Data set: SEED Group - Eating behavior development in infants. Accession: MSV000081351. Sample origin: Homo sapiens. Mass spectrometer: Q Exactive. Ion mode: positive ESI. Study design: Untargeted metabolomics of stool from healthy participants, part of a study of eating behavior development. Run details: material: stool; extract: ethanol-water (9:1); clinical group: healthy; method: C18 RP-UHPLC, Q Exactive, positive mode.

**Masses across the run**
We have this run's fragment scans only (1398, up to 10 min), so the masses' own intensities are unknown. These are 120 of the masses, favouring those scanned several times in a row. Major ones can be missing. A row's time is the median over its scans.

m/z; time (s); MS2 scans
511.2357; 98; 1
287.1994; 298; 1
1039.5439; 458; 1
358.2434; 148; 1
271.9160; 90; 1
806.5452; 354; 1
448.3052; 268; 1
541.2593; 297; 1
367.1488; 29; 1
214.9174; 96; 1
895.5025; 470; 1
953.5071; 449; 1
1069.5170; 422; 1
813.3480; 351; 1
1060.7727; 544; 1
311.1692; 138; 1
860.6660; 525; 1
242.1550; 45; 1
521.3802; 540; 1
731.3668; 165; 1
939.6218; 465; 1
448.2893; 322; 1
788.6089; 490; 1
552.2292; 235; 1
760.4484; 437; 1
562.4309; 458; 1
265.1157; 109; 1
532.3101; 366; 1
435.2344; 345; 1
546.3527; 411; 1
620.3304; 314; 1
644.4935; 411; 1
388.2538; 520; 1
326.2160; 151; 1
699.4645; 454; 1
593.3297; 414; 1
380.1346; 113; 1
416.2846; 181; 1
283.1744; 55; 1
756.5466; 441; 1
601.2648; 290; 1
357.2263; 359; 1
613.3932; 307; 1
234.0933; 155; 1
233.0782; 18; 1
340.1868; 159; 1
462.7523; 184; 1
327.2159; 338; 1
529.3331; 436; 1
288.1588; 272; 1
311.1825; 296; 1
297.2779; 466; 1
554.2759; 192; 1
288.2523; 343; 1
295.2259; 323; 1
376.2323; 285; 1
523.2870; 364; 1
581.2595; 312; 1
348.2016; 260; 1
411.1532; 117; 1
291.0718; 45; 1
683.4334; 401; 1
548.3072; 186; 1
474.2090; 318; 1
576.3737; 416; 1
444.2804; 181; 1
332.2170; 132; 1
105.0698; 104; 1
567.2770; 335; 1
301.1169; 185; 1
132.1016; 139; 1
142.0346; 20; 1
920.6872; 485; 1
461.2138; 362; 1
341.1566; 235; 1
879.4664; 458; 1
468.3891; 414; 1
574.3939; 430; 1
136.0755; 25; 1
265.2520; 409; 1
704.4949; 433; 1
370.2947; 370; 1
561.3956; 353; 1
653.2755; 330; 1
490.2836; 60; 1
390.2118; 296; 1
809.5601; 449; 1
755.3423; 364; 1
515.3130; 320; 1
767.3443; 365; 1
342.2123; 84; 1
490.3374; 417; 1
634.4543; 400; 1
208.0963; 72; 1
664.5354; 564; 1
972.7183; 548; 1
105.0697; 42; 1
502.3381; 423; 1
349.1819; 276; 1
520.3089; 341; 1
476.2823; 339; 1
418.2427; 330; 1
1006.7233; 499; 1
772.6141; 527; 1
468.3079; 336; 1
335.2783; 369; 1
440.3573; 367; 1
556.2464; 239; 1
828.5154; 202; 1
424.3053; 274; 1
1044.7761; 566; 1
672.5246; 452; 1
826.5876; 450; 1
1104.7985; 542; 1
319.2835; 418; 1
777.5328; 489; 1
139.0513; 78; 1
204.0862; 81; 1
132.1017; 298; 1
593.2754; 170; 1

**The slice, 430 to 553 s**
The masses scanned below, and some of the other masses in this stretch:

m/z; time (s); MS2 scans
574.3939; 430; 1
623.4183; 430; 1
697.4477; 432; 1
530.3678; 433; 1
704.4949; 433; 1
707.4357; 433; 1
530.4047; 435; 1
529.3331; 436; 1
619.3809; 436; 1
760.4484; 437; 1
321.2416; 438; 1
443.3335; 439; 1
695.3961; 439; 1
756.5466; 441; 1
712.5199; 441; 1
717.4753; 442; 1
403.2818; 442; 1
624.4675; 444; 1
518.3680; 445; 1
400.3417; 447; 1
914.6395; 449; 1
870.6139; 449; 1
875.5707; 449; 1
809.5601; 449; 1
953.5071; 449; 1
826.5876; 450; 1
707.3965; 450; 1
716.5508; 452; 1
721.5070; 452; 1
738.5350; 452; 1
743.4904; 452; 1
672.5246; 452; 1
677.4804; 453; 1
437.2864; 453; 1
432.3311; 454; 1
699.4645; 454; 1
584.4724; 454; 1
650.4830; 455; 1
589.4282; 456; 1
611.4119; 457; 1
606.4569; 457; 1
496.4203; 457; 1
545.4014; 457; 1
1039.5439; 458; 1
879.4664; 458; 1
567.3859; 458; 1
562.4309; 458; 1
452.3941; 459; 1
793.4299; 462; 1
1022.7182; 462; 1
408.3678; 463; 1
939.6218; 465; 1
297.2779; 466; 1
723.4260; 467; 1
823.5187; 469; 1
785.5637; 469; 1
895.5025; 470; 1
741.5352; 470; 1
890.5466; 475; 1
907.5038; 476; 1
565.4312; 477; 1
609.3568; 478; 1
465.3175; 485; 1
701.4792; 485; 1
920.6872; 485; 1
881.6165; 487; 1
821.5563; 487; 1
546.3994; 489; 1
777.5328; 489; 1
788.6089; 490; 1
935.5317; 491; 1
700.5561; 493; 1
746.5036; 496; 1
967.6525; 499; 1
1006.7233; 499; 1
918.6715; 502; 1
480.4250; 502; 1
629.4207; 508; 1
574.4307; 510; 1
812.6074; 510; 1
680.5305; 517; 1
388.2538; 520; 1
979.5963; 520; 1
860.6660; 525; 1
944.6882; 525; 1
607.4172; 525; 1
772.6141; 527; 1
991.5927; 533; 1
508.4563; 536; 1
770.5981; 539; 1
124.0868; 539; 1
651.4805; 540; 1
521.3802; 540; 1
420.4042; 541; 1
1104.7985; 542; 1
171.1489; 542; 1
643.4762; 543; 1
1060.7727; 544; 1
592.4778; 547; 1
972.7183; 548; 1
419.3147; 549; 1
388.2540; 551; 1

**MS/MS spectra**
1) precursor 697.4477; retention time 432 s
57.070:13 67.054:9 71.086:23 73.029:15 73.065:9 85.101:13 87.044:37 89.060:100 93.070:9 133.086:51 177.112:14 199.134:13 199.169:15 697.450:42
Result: Fragments with one fitting formula: 93.070 C7H9+, 89.060 C4H9O2+, 87.044 C4H7O2+, 85.101 C6H13+, 73.065 C4H9O+, 73.029 C3H5O2+, 71.086 C5H11+, 67.054 C5H7+, 57.070 C4H9+. Possible markers: 89.060 (polyethylene glycol unit). Ranked ion formulas (unconfirmed): C33H65N2O13+ 0.14. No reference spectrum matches.

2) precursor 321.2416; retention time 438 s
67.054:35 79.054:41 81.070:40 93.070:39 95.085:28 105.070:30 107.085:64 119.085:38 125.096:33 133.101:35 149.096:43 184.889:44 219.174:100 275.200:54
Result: The ion is C20H33O3+.
Peaks: 67.054 C5H7+; 79.054 C6H7+; 81.070 C6H9+; 93.070 C7H9+; 95.085 C7H11+; 105.070 C8H9+; 107.085 C8H11+; 119.085 C9H11+; 125.096 C8H13O+; 149.096 C10H13O+; 219.174 C15H23O+; 275.200 C18H27O2+

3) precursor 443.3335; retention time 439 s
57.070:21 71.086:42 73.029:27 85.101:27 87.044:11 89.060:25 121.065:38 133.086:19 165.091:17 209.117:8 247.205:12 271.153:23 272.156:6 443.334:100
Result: Likely formula C23H48O6 ([M+Na]+, ion C23H48NaO6+). Another ion of the same compound would help confirm this.
Peaks: 57.070 C4H9+; 71.086 C5H11+; 73.029 C3H5O2+; 85.101 C6H13+; 87.044 C4H7O2+; 121.065 C8H9O+; 165.091 C10H13O2+; 443.334 C23H48NaO6+ precursor

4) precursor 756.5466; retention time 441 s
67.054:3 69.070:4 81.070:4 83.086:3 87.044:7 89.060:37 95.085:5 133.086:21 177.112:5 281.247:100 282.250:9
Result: Likely formula C38H74O13 ([M+NH4]+, ion C38H78NO13+).
Possible structures for C38H74O13 [M+NH4]+ (probability): CCCCCCC=CCCCCCCCC(=O)OCCOCCOCCOCCOCCOCCOCCOCCOCCOCCOCCO (in silico) 10%; CCCCCCC(O)CC=CCCCCCCCC(=O)OCCOCCOCCOCCOCCOCCOCCOCCOCCOCCO (in silico) 3%; something else 87%
Peaks: 81.070 C6H9+; 87.044 C4H7O2+; 89.060 C4H9O2+; 95.085 C7H11+; 177.112 C8H17O4+; 281.247 C18H33O2+

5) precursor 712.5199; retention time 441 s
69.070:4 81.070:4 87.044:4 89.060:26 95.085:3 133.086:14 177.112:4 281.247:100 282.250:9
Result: Likely formula C36H70O12 ([M+NH4]+, ion C36H74NO12+).
Possible structures for C36H70O12 [M+NH4]+ (probability): CCCCCCC(O)CC=CCCCCCCCC(=O)OCCOCCOCCOCCOCCOCCOCCOCCOCCO (in silico) 7%; CCCCCCC=CCCCCCCCC(=O)OCCOCCOCCOCCOCCOCCOCCOCCOCCOCCO (in silico) 3%; something else 90%
Peaks: 89.060 C4H9O2+; 281.247 C18H33O2+

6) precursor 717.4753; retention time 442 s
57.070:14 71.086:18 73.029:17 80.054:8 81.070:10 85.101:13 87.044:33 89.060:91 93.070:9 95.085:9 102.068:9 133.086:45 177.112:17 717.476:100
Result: Elutes with scan 5, and together they fit one molecule, C36H70O12, as [M+NH4]+ there and [M+Na]+ here. The ion is then C36H70NaO12+.
Peaks: 57.070 C4H9+; 71.086 C5H11+; 73.029 C3H5O2+; 81.070 C6H9+; 85.101 C6H13+; 87.044 C4H7O2+; 89.060 C4H9O2+; 93.070 C7H9+; 95.085 C7H11+; 177.112 C8H17O4+; 717.476 C36H70NaO12+ precursor

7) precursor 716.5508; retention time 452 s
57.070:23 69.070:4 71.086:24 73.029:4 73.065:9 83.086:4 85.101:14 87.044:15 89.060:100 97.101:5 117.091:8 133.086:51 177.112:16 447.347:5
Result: Tentatively CCCCCCCCCCCCCCOCCOCCOCCOCCOCCOCCOCCOCCOCCOCCOCCO or a related isomer (C36H74O12, [M+NH4]+). Likely class: Organooxygen compounds.
Peaks: 57.070 C4H9+; 69.070 C5H9+; 71.086 C5H11+; 73.029 C3H5O2+; 73.065 C4H9O+; 83.086 C6H11+; 85.101 C6H13+; 87.044 C4H7O2+; 89.060 C4H9O2+; 97.101 C7H13+; 117.091 C6H13O2+; 177.112 C8H17O4+

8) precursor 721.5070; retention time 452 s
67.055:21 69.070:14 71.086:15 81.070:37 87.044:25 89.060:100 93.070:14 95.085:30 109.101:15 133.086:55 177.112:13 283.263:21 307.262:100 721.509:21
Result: Appears at about the same time as scan 7, and the two masses fit one molecule, C36H74O12, as [M+NH4]+ there and [M+Na]+ here. Tentatively CCCCCCCCCCCCCCOCCOCCOCCOCCOCCOCCOCCOCCOCCOCCOCCO or a related isomer (C36H74O12, [M+Na]+). Another ion of the same compound would help confirm this.
Peaks: 67.055 C5H7+; 69.070 C5H9+; 71.086 C5H11+; 81.070 C6H9+; 87.044 C4H7O2+; 89.060 C4H9O2+; 93.070 C7H9+; 95.085 C7H11+; 109.101 C8H13+; 177.112 C8H17O4+; 283.263 C18H35O2+; 307.262 C20H35O2+; 721.509 C36H74NaO12+ precursor

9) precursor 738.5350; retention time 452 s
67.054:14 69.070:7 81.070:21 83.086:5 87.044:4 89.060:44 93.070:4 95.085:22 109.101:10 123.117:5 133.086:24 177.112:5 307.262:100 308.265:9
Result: The ion is C36H77NNaO12+. Another ion of the same compound would help confirm this.
Peaks: 67.054 C5H7+; 69.070 C5H9+; 81.070 C6H9+; 83.086 C6H11+; 87.044 C4H7O2+; 89.060 C4H9O2+; 93.070 C7H9+; 95.085 C7H11+; 109.101 C8H13+; 123.117 C9H15+; 177.112 C8H17O4+; 307.262 C20H35O2+

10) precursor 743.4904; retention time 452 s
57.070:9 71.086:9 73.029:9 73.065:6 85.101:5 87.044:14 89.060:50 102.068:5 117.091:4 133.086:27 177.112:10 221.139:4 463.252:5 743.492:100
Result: Elutes with scan 7, and together they fit one molecule, C36H74O12, as [M+NH4]+ there and [M+2Na-H]+ here. From this scan alone: Tentatively CCCCCC=CCC=CCCCCCCCC(=O)OCCOCCOCCOCCOCCOCCOCCOCCOCCOCCO or a related isomer (C38H72O12, [M+Na]+). Another ion of the same compound would help confirm this.
Peaks: 57.070 C4H9+; 71.086 C5H11+; 73.029 C3H5O2+; 73.065 C4H9O+; 85.101 C6H13+; 87.044 C4H7O2+; 89.060 C4H9O2+; 117.091 C6H13O2+; 177.112 C8H17O4+; 221.139 C10H21O5+; 743.492 C38H72NaO12+ precursor

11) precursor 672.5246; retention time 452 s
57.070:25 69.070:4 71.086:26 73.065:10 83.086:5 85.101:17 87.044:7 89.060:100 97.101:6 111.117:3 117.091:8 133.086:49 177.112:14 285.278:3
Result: Tentatively CCCCCCCCCCCCCCOCCOCCOCCOCCOCCOCCOCCOCCOCCOCCO or a related isomer (C34H70O11, [M+NH4]+). Likely class: Organooxygen compounds.
Peaks: 57.070 C4H9+; 69.070 C5H9+; 71.086 C5H11+; 73.065 C4H9O+; 83.086 C6H11+; 85.101 C6H13+; 87.044 C4H7O2+; 89.060 C4H9O2+; 97.101 C7H13+; 117.091 C6H13O2+; 177.112 C8H17O4+

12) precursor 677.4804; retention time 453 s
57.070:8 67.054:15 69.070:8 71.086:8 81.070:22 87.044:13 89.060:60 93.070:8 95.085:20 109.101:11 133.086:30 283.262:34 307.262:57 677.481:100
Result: Elutes with scan 11, and the two masses fit one molecule, C34H70O11, as [M+NH4]+ there and [M+Na]+ here. Going by this scan only: Fragments with one fitting formula: 109.101 C8H13+, 95.085 C7H11+, 93.070 C7H9+, 89.060 C4H9O2+, 87.044 C4H7O2+, 81.070 C6H9+, 71.086 C5H11+, 69.070 C5H9+, 67.054 C5H7+, 57.070 C4H9+. Possible markers: 89.060 (polyethylene glycol unit). Ranked ion formulas (unconfirmed): C36H69O11+ 0.33. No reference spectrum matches.

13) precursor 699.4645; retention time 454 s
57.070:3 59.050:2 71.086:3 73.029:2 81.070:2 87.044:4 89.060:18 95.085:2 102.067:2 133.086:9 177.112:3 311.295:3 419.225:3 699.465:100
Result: Comes out with scan 11, and together they fit one molecule, C34H70O11, as [M+NH4]+ there and [M+2Na-H]+ here. From this scan alone: Likely formula C36H68O11 ([M+Na]+, ion C36H68NaO11+). Likely class: Fatty Acyls. Another ion of the same compound would help confirm this.
Peaks: 57.070 C4H9+; 59.050 C3H7O+; 71.086 C5H11+; 73.029 C3H5O2+; 81.070 C6H9+; 87.044 C4H7O2+; 89.060 C4H9O2+; 95.085 C7H11+; 177.112 C8H17O4+; 311.295 C20H39O2+; 419.225 C18H36NaO9+; 699.465 C36H68NaO11+ precursor

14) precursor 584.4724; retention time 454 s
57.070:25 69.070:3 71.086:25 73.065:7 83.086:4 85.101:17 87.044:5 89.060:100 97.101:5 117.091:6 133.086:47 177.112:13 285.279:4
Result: Tentatively CCCCCCCCCCCCCCOCCOCCOCCOCCOCCOCCOCCOCCO or a related isomer (C30H62O9, [M+NH4]+). Likely class: Organooxygen compounds.
Peaks: 57.070 C4H9+; 71.086 C5H11+; 73.065 C4H9O+; 85.101 C6H13+; 87.044 C4H7O2+; 89.060 C4H9O2+; 97.101 C7H13+; 117.091 C6H13O2+; 177.112 C8H17O4+

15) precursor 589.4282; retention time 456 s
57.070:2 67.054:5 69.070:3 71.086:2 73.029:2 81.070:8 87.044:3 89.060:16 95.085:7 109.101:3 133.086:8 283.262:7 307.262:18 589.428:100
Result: Comes out with scan 14, and together they fit one molecule, C30H62O9, as [M+NH4]+ there and [M+Na]+ here. Going by this scan only: Fragments with one fitting formula: 109.101 C8H13+, 95.085 C7H11+, 89.060 C4H9O2+, 87.044 C4H7O2+, 81.070 C6H9+, 73.029 C3H5O2+, 71.086 C5H11+, 69.070 C5H9+, 67.054 C5H7+, 57.070 C4H9+. Possible markers: 89.060 (polyethylene glycol unit). Ranked ion formulas (unconfirmed): C32H61O9+ 0.16. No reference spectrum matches.

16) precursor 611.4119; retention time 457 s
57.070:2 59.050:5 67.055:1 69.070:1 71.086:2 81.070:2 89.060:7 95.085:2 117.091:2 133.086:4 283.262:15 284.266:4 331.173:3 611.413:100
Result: Appears at about the same time as scan 14, and together they fit one molecule, C30H62O9, as [M+NH4]+ there and [M+2Na-H]+ here. From this scan alone: Likely formula C32H60O9 ([M+Na]+, ion C32H60NaO9+). Likely class: Fatty Acyls. Another ion of the same compound would help confirm this.
Peaks: 57.070 C4H9+; 59.050 C3H7O+; 67.055 C5H7+; 69.070 C5H9+; 71.086 C5H11+; 81.070 C6H9+; 95.085 C7H11+; 117.091 C6H13O2+; 283.262 C18H35O2+; 331.173 C14H28NaO7+; 611.413 C32H60NaO9+ precursor

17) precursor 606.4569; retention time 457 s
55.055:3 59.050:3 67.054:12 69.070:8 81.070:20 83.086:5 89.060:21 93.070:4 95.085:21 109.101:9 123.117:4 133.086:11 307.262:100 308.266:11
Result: Likely formula C32H60O9 ([M+NH4]+, ion C32H64NO9+). Likely class: Fatty Acyls.
Possible structures for C32H60O9 [M+NH4]+ (probability): CCCCCC=CCC=CCCCCCCCC(=O)OCCOCCOCCOCCOCCOCCOCCO (in silico) 18%; something else 82%
Peaks: 67.054 C5H7+; 69.070 C5H9+; 81.070 C6H9+; 83.086 C6H11+; 95.085 C7H11+; 109.101 C8H13+; 123.117 C9H15+; 307.262 C20H35O2+

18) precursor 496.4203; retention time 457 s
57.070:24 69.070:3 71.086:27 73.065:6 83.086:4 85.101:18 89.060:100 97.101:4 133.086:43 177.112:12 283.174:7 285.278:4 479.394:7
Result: Tentatively 3,6,9,12,15,18-Hexaoxadotriacontan-1-ol, CCCCCCCCCCCCCCOCCOCCOCCOCCOCCOCCO or a related isomer (C26H54O7, [M+NH4]+). Likely class: Organooxygen compounds.
Peaks: 57.070 C4H9+; 71.086 C5H11+; 73.065 C4H9O+; 85.101 C6H13+; 97.101 C7H13+; 283.174 C12H27O7+; 479.394 C26H55O7+

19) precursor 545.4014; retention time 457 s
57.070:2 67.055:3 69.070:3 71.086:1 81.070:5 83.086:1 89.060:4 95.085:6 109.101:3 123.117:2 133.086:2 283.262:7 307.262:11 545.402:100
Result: Likely formula C28H58O8 ([M+Na]+, ion C28H58NaO8+). Another ion of the same compound would help confirm this.
Peaks: 57.070 C4H9+; 67.055 C5H7+; 69.070 C5H9+; 71.086 C5H11+; 81.070 C6H9+; 83.086 C6H11+; 95.085 C7H11+; 109.101 C8H13+; 123.117 C9H15+; 283.262 C18H35O2+; 545.402 C28H58NaO8+ precursor

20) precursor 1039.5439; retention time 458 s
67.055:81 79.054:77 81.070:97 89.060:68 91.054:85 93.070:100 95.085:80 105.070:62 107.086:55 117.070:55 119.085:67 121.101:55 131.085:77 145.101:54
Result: Fragments with one fitting formula: 145.101 C11H13+, 131.085 C10H11+, 121.101 C9H13+, 119.085 C9H11+, 117.070 C9H9+, 107.086 C8H11+, 105.070 C8H9+, 95.085 C7H11+, 93.070 C7H9+, 91.054 C7H7+, 89.060 C4H9O2+, 81.070 C6H9+, 79.054 C6H7+, 67.055 C5H7+. Possible markers: 91.054 (benzyl or tropylium), 89.060 (polyethylene glycol unit). No confident formula. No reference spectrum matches.

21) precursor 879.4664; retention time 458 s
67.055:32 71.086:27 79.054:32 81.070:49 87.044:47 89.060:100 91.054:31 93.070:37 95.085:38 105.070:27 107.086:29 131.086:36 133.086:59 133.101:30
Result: Fragments with one fitting formula: 131.086 C10H11+, 107.086 C8H11+, 105.070 C8H9+, 95.085 C7H11+, 93.070 C7H9+, 91.054 C7H7+, 89.060 C4H9O2+, 87.044 C4H7O2+, 81.070 C6H9+, 79.054 C6H7+, 71.086 C5H11+, 67.055 C5H7+. Possible markers: 91.054 (benzyl or tropylium), 89.060 (polyethylene glycol unit). No confident formula. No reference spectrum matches.

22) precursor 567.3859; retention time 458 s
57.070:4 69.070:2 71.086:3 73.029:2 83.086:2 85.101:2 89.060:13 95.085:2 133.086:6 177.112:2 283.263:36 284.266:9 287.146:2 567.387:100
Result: Tentatively CCCCCC=CCC=CCCCCCCCC(=O)OCCOCCOCCOCCOCCOCCO or a related isomer (C30H56O8, [M+Na]+). Likely class: Fatty Acyls. Another ion of the same compound would help confirm this.
Peaks: 57.070 C4H9+; 69.070 C5H9+; 71.086 C5H11+; 73.029 C3H5O2+; 83.086 C6H11+; 85.101 C6H13+; 95.085 C7H11+; 283.263 C18H35O2+; 287.146 C12H24NaO6+; 567.387 C30H56NaO8+ precursor

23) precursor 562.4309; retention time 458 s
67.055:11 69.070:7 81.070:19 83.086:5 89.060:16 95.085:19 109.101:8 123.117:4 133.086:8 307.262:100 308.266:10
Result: Elutes with scan 22, and the two masses fit one molecule, C30H56O8, as [M+Na]+ there and [M+NH4]+ here. Tentatively CCCCCC=CCC=CCCCCCCCC(=O)OCCOCCOCCOCCOCCOCCO or a related isomer (C30H56O8, [M+NH4]+). Likely class: Fatty Acyls.
Peaks: 67.055 C5H7+; 69.070 C5H9+; 81.070 C6H9+; 83.086 C6H11+; 95.085 C7H11+; 109.101 C8H13+; 123.117 C9H15+; 307.262 C20H35O2+

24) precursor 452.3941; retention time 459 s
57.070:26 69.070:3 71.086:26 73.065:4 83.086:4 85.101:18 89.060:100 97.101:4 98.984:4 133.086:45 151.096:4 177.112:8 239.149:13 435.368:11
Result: Tentatively CCCCCCCCCCCCCCOCCOCCOCCOCCOCCO or a related isomer (C24H50O6, [M+NH4]+).
Peaks: 57.070 C4H9+; 71.086 C5H11+; 73.065 C4H9O+; 85.101 C6H13+; 97.101 C7H13+; 239.149 C10H23O6+; 435.368 C24H51O6+

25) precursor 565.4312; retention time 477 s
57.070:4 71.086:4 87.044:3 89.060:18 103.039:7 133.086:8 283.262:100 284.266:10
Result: Tentatively CCCCCCCCCCCCCCCC(=O)OCCOCCOCCOCCOCCOCCOCCO or a related isomer (C30H60O9, [M+H]+).
Possible structures for C30H60O9 [M+H]+ (probability): CCCCCCCCCCCCCCCC(=O)OCCOCCOCCOCCOCCOCCOCCO 40%; something else 60%
Peaks: 57.070 C4H9+; 71.086 C5H11+; 89.060 C4H9O2+; 103.039 C4H7O3+; 283.262 C18H35O2+

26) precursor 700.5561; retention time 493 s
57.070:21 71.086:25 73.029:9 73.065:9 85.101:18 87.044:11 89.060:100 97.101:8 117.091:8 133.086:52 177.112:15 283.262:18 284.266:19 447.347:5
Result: Likely formula C36H74O11 ([M+NH4]+, ion C36H78NO11+).
Possible structures for C36H74O11 [M+NH4]+ (probability): CCCCCCCCCCCCCCCCOCCOCCOCCOCCOCCOCCOCCOCCOCCOCCO 51%; something else 49%
Peaks: 57.070 C4H9+; 71.086 C5H11+; 73.029 C3H5O2+; 73.065 C4H9O+; 85.101 C6H13+; 87.044 C4H7O2+; 89.060 C4H9O2+; 97.101 C7H13+; 117.091 C6H13O2+; 177.112 C8H17O4+; 283.262 C18H35O2+

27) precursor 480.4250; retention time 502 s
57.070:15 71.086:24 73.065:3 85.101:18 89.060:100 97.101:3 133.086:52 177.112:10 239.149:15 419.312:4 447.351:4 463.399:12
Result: Likely formula C26H54O6 ([M+NH4]+, ion C26H58NO6+). Likely class: Organooxygen compounds.
Possible structures for C26H54O6 [M+NH4]+ (probability): 2-[2-[2-[2-(2-hexadecoxyethoxy)ethoxy]ethoxy]ethoxy]ethanol, CCCCCCCCCCCCCCCCOCCOCCOCCOCCOCCO 48%; something else 52%
Peaks: 57.070 C4H9+; 71.086 C5H11+; 85.101 C6H13+; 239.149 C10H23O6+; 463.399 C26H55O6+

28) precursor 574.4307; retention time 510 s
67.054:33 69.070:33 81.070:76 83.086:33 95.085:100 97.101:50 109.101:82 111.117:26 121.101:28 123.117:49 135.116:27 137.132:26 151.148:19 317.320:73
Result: Likely formula C31H56O8 ([M+NH4]+, ion C31H60NO8+).
Peaks: 67.054 C5H7+; 69.070 C5H9+; 81.070 C6H9+; 83.086 C6H11+; 95.085 C7H11+; 97.101 C7H13+; 109.101 C8H13+; 111.117 C8H15+; 121.101 C9H13+; 123.117 C9H15+; 135.116 C10H15+; 137.132 C10H17+; 151.148 C11H19+; 317.320 C23H41+

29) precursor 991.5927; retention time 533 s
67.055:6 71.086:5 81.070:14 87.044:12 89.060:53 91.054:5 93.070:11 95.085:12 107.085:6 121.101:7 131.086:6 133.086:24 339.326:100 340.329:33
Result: Fragments with one fitting formula: 131.086 C10H11+, 121.101 C9H13+, 107.085 C8H11+, 95.085 C7H11+, 93.070 C7H9+, 89.060 C4H9O2+, 87.044 C4H7O2+, 81.070 C6H9+, 67.055 C5H7+. Possible markers: 89.060 (polyethylene glycol unit). No confident formula. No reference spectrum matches.

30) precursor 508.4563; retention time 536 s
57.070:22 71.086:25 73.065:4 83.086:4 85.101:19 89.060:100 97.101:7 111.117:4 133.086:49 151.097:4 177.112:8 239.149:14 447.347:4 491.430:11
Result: Likely formula C28H58O6 ([M+NH4]+, ion C28H62NO6+).
Possible structures for C28H58O6 [M+NH4]+ (probability): 2-[2-[2-[2-(2-octadecoxyethoxy)ethoxy]ethoxy]ethoxy]ethanol, CCCCCCCCCCCCCCCCCCOCCOCCOCCOCCOCCO 49%; something else 51%
Peaks: 57.070 C4H9+; 71.086 C5H11+; 73.065 C4H9O+; 85.101 C6H13+; 97.101 C7H13+; 239.149 C10H23O6+; 491.430 C28H59O6+

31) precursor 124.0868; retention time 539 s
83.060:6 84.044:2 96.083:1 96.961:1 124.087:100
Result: The ion is C6H10N3+.
Peaks: 83.060 C4H7N2+; 124.087 C6H10N3+ precursor

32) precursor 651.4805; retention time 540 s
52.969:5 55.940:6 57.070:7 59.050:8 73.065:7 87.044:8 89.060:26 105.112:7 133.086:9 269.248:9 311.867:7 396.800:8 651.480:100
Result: Fragments with one fitting formula: 89.060 C4H9O2+, 87.044 C4H7O2+, 73.065 C4H9O+, 59.050 C3H7O+, 57.070 C4H9+. Possible markers: 89.060 (polyethylene glycol unit). Ranked ion formulas (unconfirmed): C38H67O8+ 0.27. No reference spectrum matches.

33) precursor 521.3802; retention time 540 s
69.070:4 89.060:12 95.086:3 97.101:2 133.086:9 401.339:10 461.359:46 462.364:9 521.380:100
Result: Likely formula C29H54O6 ([M+Na]+, ion C29H54NaO6+).
Peaks: 69.070 C5H9+; 95.086 C7H11+; 97.101 C7H13+; 401.339 C25H46NaO2+; 461.359 C27H50NaO4+; 521.380 C29H54NaO6+ precursor

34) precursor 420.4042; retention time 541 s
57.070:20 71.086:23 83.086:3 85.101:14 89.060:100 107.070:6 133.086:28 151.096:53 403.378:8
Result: Likely formula C24H50O4 ([M+NH4]+, ion C24H54NO4+). Likely class: Organooxygen compounds.
Possible structures for C24H50O4 [M+NH4]+ (probability): 2-[2-(2-octadecoxyethoxy)ethoxy]ethanol, CCCCCCCCCCCCCCCCCCOCCOCCOCCO 46%; CC(C)CCCCCCCCCCCCCCCOCCOCCOCCO (in silico) 6%; something else 48%
Peaks: 57.070 C4H9+; 71.086 C5H11+; 85.101 C6H13+; 107.070 C4H11O3+; 151.096 C6H15O4+; 403.378 C24H51O4+

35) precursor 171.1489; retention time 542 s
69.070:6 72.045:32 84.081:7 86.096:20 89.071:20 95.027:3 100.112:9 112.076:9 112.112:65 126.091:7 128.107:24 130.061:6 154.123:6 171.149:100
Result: Likely formula C9H18N2O ([M+H]+, ion C9H19N2O+).
Peaks: 69.070 C5H9+; 72.045 C3H6NO+; 84.081 C5H10N+; 86.096 C5H12N+; 89.071 C3H9N2O+; 100.112 C6H14N+; 112.076 C6H10NO+; 112.112 C7H14N+; 126.091 C7H12NO+; 128.107 C7H14NO+; 154.123 C9H16NO+; 171.149 C9H19N2O+ precursor

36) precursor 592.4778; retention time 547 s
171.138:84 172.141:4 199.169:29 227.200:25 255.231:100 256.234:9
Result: Likely formula C32H62O8 ([M+NH4]+, ion C32H66NO8+). Likely class: Glycerolipids.
Possible structures for C32H62O8 [M+NH4]+ (probability): CCCCCCCCCCCCCC(=O)OCCOCCOCCOCCOCCOC(=O)CCCCCCC (in silico) 20%; CCCCCCCCCCCC(=O)OCCOCCOCCOCCOCCOC(=O)CCCCCCCCC 4%; something else 76%
Peaks: 171.138 C10H19O2+; 199.169 C12H23O2+; 227.200 C14H27O2+; 255.231 C16H31O2+

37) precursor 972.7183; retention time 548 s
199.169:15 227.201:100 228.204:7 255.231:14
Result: Likely formula C50H98O16 ([M+NH4]+, ion C50H102NO16+). Likely class: Glycerolipids.
Peaks: 199.169 C12H23O2+; 227.201 C14H27O2+; 255.231 C16H31O2+

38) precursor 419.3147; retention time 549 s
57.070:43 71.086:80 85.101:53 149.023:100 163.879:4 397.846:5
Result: Best formula C26H42O4 as [M+H]+; not identified further.
Peaks: 57.070 C4H9+; 71.086 C5H11+; 85.101 C6H13+; 149.023 C8H5O3+

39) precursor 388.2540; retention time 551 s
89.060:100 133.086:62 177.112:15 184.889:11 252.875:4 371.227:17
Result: C16H34O9, seen as [M+NH4]+; assigned to Octaethylene glycol, OCCOCCOCCOCCOCCOCCOCCOCCO. Likely class: Organooxygen compounds.
Possible structures for C16H34O9 [M+NH4]+ (probability): Octaethylene glycol, OCCOCCOCCOCCOCCOCCOCCOCCO 91%; something else 9%
Peaks: 89.060 C4H9O2+; 177.112 C8H17O4+; 371.227 C16H35O9+

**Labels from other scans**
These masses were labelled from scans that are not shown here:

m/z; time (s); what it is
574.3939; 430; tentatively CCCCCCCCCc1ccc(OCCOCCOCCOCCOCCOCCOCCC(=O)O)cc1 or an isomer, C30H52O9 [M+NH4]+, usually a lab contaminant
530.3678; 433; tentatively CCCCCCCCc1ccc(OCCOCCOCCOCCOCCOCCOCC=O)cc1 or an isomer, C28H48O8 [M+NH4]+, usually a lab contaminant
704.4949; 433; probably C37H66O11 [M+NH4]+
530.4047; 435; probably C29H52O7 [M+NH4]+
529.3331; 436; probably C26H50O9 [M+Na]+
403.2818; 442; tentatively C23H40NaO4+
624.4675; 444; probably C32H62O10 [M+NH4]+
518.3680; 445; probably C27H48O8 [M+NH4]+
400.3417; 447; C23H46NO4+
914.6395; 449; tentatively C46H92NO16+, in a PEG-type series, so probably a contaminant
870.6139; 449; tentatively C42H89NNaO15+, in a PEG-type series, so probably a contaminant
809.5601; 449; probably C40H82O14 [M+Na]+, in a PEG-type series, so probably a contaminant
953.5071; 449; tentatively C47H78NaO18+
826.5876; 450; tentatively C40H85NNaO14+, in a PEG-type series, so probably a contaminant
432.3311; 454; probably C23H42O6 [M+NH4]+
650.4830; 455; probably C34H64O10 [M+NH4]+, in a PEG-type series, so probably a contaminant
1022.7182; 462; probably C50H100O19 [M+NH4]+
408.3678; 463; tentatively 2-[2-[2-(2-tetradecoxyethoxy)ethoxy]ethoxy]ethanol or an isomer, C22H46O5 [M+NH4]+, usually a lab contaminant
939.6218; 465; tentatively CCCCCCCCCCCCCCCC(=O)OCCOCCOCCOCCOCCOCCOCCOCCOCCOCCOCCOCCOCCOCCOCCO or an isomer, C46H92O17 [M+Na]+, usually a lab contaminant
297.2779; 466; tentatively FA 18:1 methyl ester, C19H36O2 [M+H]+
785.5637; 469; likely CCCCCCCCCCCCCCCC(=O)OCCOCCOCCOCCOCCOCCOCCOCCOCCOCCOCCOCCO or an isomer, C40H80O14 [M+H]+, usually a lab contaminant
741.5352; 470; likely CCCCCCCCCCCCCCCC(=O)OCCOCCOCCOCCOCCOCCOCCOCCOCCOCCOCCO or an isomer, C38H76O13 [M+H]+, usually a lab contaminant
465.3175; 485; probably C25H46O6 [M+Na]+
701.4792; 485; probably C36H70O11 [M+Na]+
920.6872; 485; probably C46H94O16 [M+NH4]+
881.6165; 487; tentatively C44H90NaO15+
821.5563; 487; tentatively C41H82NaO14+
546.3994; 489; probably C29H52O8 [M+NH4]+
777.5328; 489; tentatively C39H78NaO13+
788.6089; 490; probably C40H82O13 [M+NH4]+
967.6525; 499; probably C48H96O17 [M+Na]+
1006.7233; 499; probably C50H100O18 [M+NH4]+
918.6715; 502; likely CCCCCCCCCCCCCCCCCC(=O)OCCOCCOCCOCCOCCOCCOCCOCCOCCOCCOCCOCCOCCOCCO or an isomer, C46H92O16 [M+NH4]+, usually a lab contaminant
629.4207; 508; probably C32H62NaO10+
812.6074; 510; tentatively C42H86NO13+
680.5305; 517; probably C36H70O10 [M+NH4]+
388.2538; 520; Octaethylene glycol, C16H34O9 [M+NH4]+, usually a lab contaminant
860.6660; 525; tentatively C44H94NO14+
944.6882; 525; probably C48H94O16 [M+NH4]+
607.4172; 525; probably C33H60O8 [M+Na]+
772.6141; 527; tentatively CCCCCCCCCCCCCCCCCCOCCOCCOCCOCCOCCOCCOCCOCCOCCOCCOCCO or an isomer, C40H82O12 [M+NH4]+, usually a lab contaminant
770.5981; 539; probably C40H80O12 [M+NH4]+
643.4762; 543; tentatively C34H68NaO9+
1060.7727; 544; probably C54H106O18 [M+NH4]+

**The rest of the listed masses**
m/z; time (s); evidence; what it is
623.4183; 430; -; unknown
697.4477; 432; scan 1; unknown
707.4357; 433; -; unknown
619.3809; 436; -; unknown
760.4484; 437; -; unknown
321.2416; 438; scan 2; C20H33O3+
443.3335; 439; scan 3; probably C23H48O6 [M+Na]+
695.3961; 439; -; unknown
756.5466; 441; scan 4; probably C38H74O13 [M+NH4]+
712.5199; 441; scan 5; probably C36H70O12 [M+NH4]+
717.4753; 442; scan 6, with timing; probably [M+Na]+ of the molecule that gives 712.5199 (C36H70O12)
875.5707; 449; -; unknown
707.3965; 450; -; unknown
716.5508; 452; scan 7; tentatively CCCCCCCCCCCCCCOCCOCCOCCOCCOCCOCCOCCOCCOCCOCCOCCO or an isomer, C36H74O12 [M+NH4]+, usually a lab contaminant
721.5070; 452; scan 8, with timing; probably [M+Na]+ of the molecule that gives 716.5508 (C36H74O12), usually a lab contaminant
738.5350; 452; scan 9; probably C36H77NNaO12+, in a PEG-type series, so probably a contaminant
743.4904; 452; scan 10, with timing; tentatively CCCCCC=CCC=CCCCCCCCC(=O)OCCOCCOCCOCCOCCOCCOCCOCCOCCOCCO or an isomer, C38H72O12 [M+Na]+, usually a lab contaminant, though it may just be [M+2Na-H]+ of the molecule that gives 716.5508 (C36H74O12), usually a lab contaminant
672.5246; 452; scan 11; tentatively CCCCCCCCCCCCCCOCCOCCOCCOCCOCCOCCOCCOCCOCCOCCO or an isomer, C34H70O11 [M+NH4]+, usually a lab contaminant
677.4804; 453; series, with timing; probably [M+Na]+ of the molecule that gives 672.5246 (C34H70O11), usually a lab contaminant
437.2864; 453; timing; probably [M+Na]+ of the molecule that gives 432.3311 (C23H42O6)
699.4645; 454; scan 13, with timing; probably C36H68O11 [M+Na]+, though it may just be [M+2Na-H]+ of the molecule that gives 672.5246 (C34H70O11), usually a lab contaminant
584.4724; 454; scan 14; tentatively CCCCCCCCCCCCCCOCCOCCOCCOCCOCCOCCOCCOCCO or an isomer, C30H62O9 [M+NH4]+, usually a lab contaminant
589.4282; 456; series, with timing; probably [M+Na]+ of the molecule that gives 584.4724 (tentatively CCCCCCCCCCCCCCOCCOCCOCCOCCOCCOCCOCCOCCO or an isomer), usually a lab contaminant
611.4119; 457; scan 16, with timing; probably C32H60O9 [M+Na]+, though it may just be [M+2Na-H]+ of the molecule that gives 584.4724 (tentatively CCCCCCCCCCCCCCOCCOCCOCCOCCOCCOCCOCCOCCO or an isomer), usually a lab contaminant
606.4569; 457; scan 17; probably C32H60O9 [M+NH4]+, in a PEG-type series, so probably a contaminant
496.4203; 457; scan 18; tentatively 3,6,9,12,15,18-Hexaoxadotriacontan-1-ol or an isomer, C26H54O7 [M+NH4]+, usually a lab contaminant
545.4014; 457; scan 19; probably C28H58O8 [M+Na]+, in a PEG-type series, so probably a contaminant
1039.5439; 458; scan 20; unknown
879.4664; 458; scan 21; unknown
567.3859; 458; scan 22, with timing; probably [M+Na]+ of the molecule that gives 562.4309 (tentatively CCCCCC=CCC=CCCCCCCCC(=O)OCCOCCOCCOCCOCCOCCO or an isomer), usually a lab contaminant
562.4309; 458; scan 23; tentatively CCCCCC=CCC=CCCCCCCCC(=O)OCCOCCOCCOCCOCCOCCO or an isomer, C30H56O8 [M+NH4]+, usually a lab contaminant
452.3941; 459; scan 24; tentatively CCCCCCCCCCCCCCOCCOCCOCCOCCOCCO or an isomer, C24H50O6 [M+NH4]+, usually a lab contaminant
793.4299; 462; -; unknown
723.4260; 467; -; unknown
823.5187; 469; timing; probably [M+K]+ of the molecule that gives 785.5637 (C40H80O14), usually a lab contaminant
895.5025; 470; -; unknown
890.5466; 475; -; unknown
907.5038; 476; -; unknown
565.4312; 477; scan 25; tentatively CCCCCCCCCCCCCCCC(=O)OCCOCCOCCOCCOCCOCCOCCO or an isomer, C30H60O9 [M+H]+, usually a lab contaminant
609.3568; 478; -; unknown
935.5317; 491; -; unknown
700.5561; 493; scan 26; probably C36H74O11 [M+NH4]+
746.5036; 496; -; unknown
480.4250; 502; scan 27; probably C26H54O6 [M+NH4]+
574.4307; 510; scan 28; probably C31H56O8 [M+NH4]+
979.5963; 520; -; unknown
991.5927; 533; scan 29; unknown
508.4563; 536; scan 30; probably C28H58O6 [M+NH4]+, in a PEG-type series, so probably a contaminant
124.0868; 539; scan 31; C6H10N3+
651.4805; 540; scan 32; unknown
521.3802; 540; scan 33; probably C29H54O6 [M+Na]+
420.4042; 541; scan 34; probably C24H50O4 [M+NH4]+, in a PEG-type series, so probably a contaminant
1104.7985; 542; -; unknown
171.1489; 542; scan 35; probably C9H18N2O [M+H]+
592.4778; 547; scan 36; probably C32H62O8 [M+NH4]+
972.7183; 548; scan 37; probably C50H98O16 [M+NH4]+
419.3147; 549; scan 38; probably C26H42O4 [M+H]+
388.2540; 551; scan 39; Octaethylene glycol, C16H34O9 [M+NH4]+, usually a lab contaminant

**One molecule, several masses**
- At 441 s, 2 masses probably come from one molecule, C36H70O12: 712.5199 [M+NH4]+ and 717.4753 [M+Na]+.
- At 452 s, 2 masses probably come from one molecule, tentatively CCCCCCCCCCCCCCOCCOCCOCCOCCOCCOCCOCCOCCOCCOCCOCCO or an isomer (C36H74O12), usually a lab contaminant: 716.5508 [M+NH4]+ and 721.5070 [M+Na]+.
- At 452 s, 2 masses probably come from one molecule, tentatively CCCCCCCCCCCCCCOCCOCCOCCOCCOCCOCCOCCOCCOCCOCCO or an isomer (C34H70O11), usually a lab contaminant: 672.5246 [M+NH4]+ and 677.4804 [M+Na]+.
- At 454 s, 2 masses probably come from one molecule, C23H42O6: 432.3311 [M+NH4]+ and 437.2864 [M+Na]+.
- At 454 s, 2 masses probably come from one molecule, tentatively CCCCCCCCCCCCCCOCCOCCOCCOCCOCCOCCOCCOCCO or an isomer (C30H62O9), usually a lab contaminant: 584.4724 [M+NH4]+ and 589.4282 [M+Na]+.
- At 458 s, 2 masses probably come from one molecule, tentatively CCCCCC=CCC=CCCCCCCCC(=O)OCCOCCOCCOCCOCCOCCO or an isomer (C30H56O8), usually a lab contaminant: 562.4309 [M+NH4]+ and 567.3859 [M+Na]+.
- At 469 s, 2 masses probably come from one molecule, likely CCCCCCCCCCCCCCCC(=O)OCCOCCOCCOCCOCCOCCOCCOCCOCCOCCOCCOCCO or an isomer (C40H80O14), usually a lab contaminant: 785.5637 [M+H]+ and 823.5187 [M+K]+.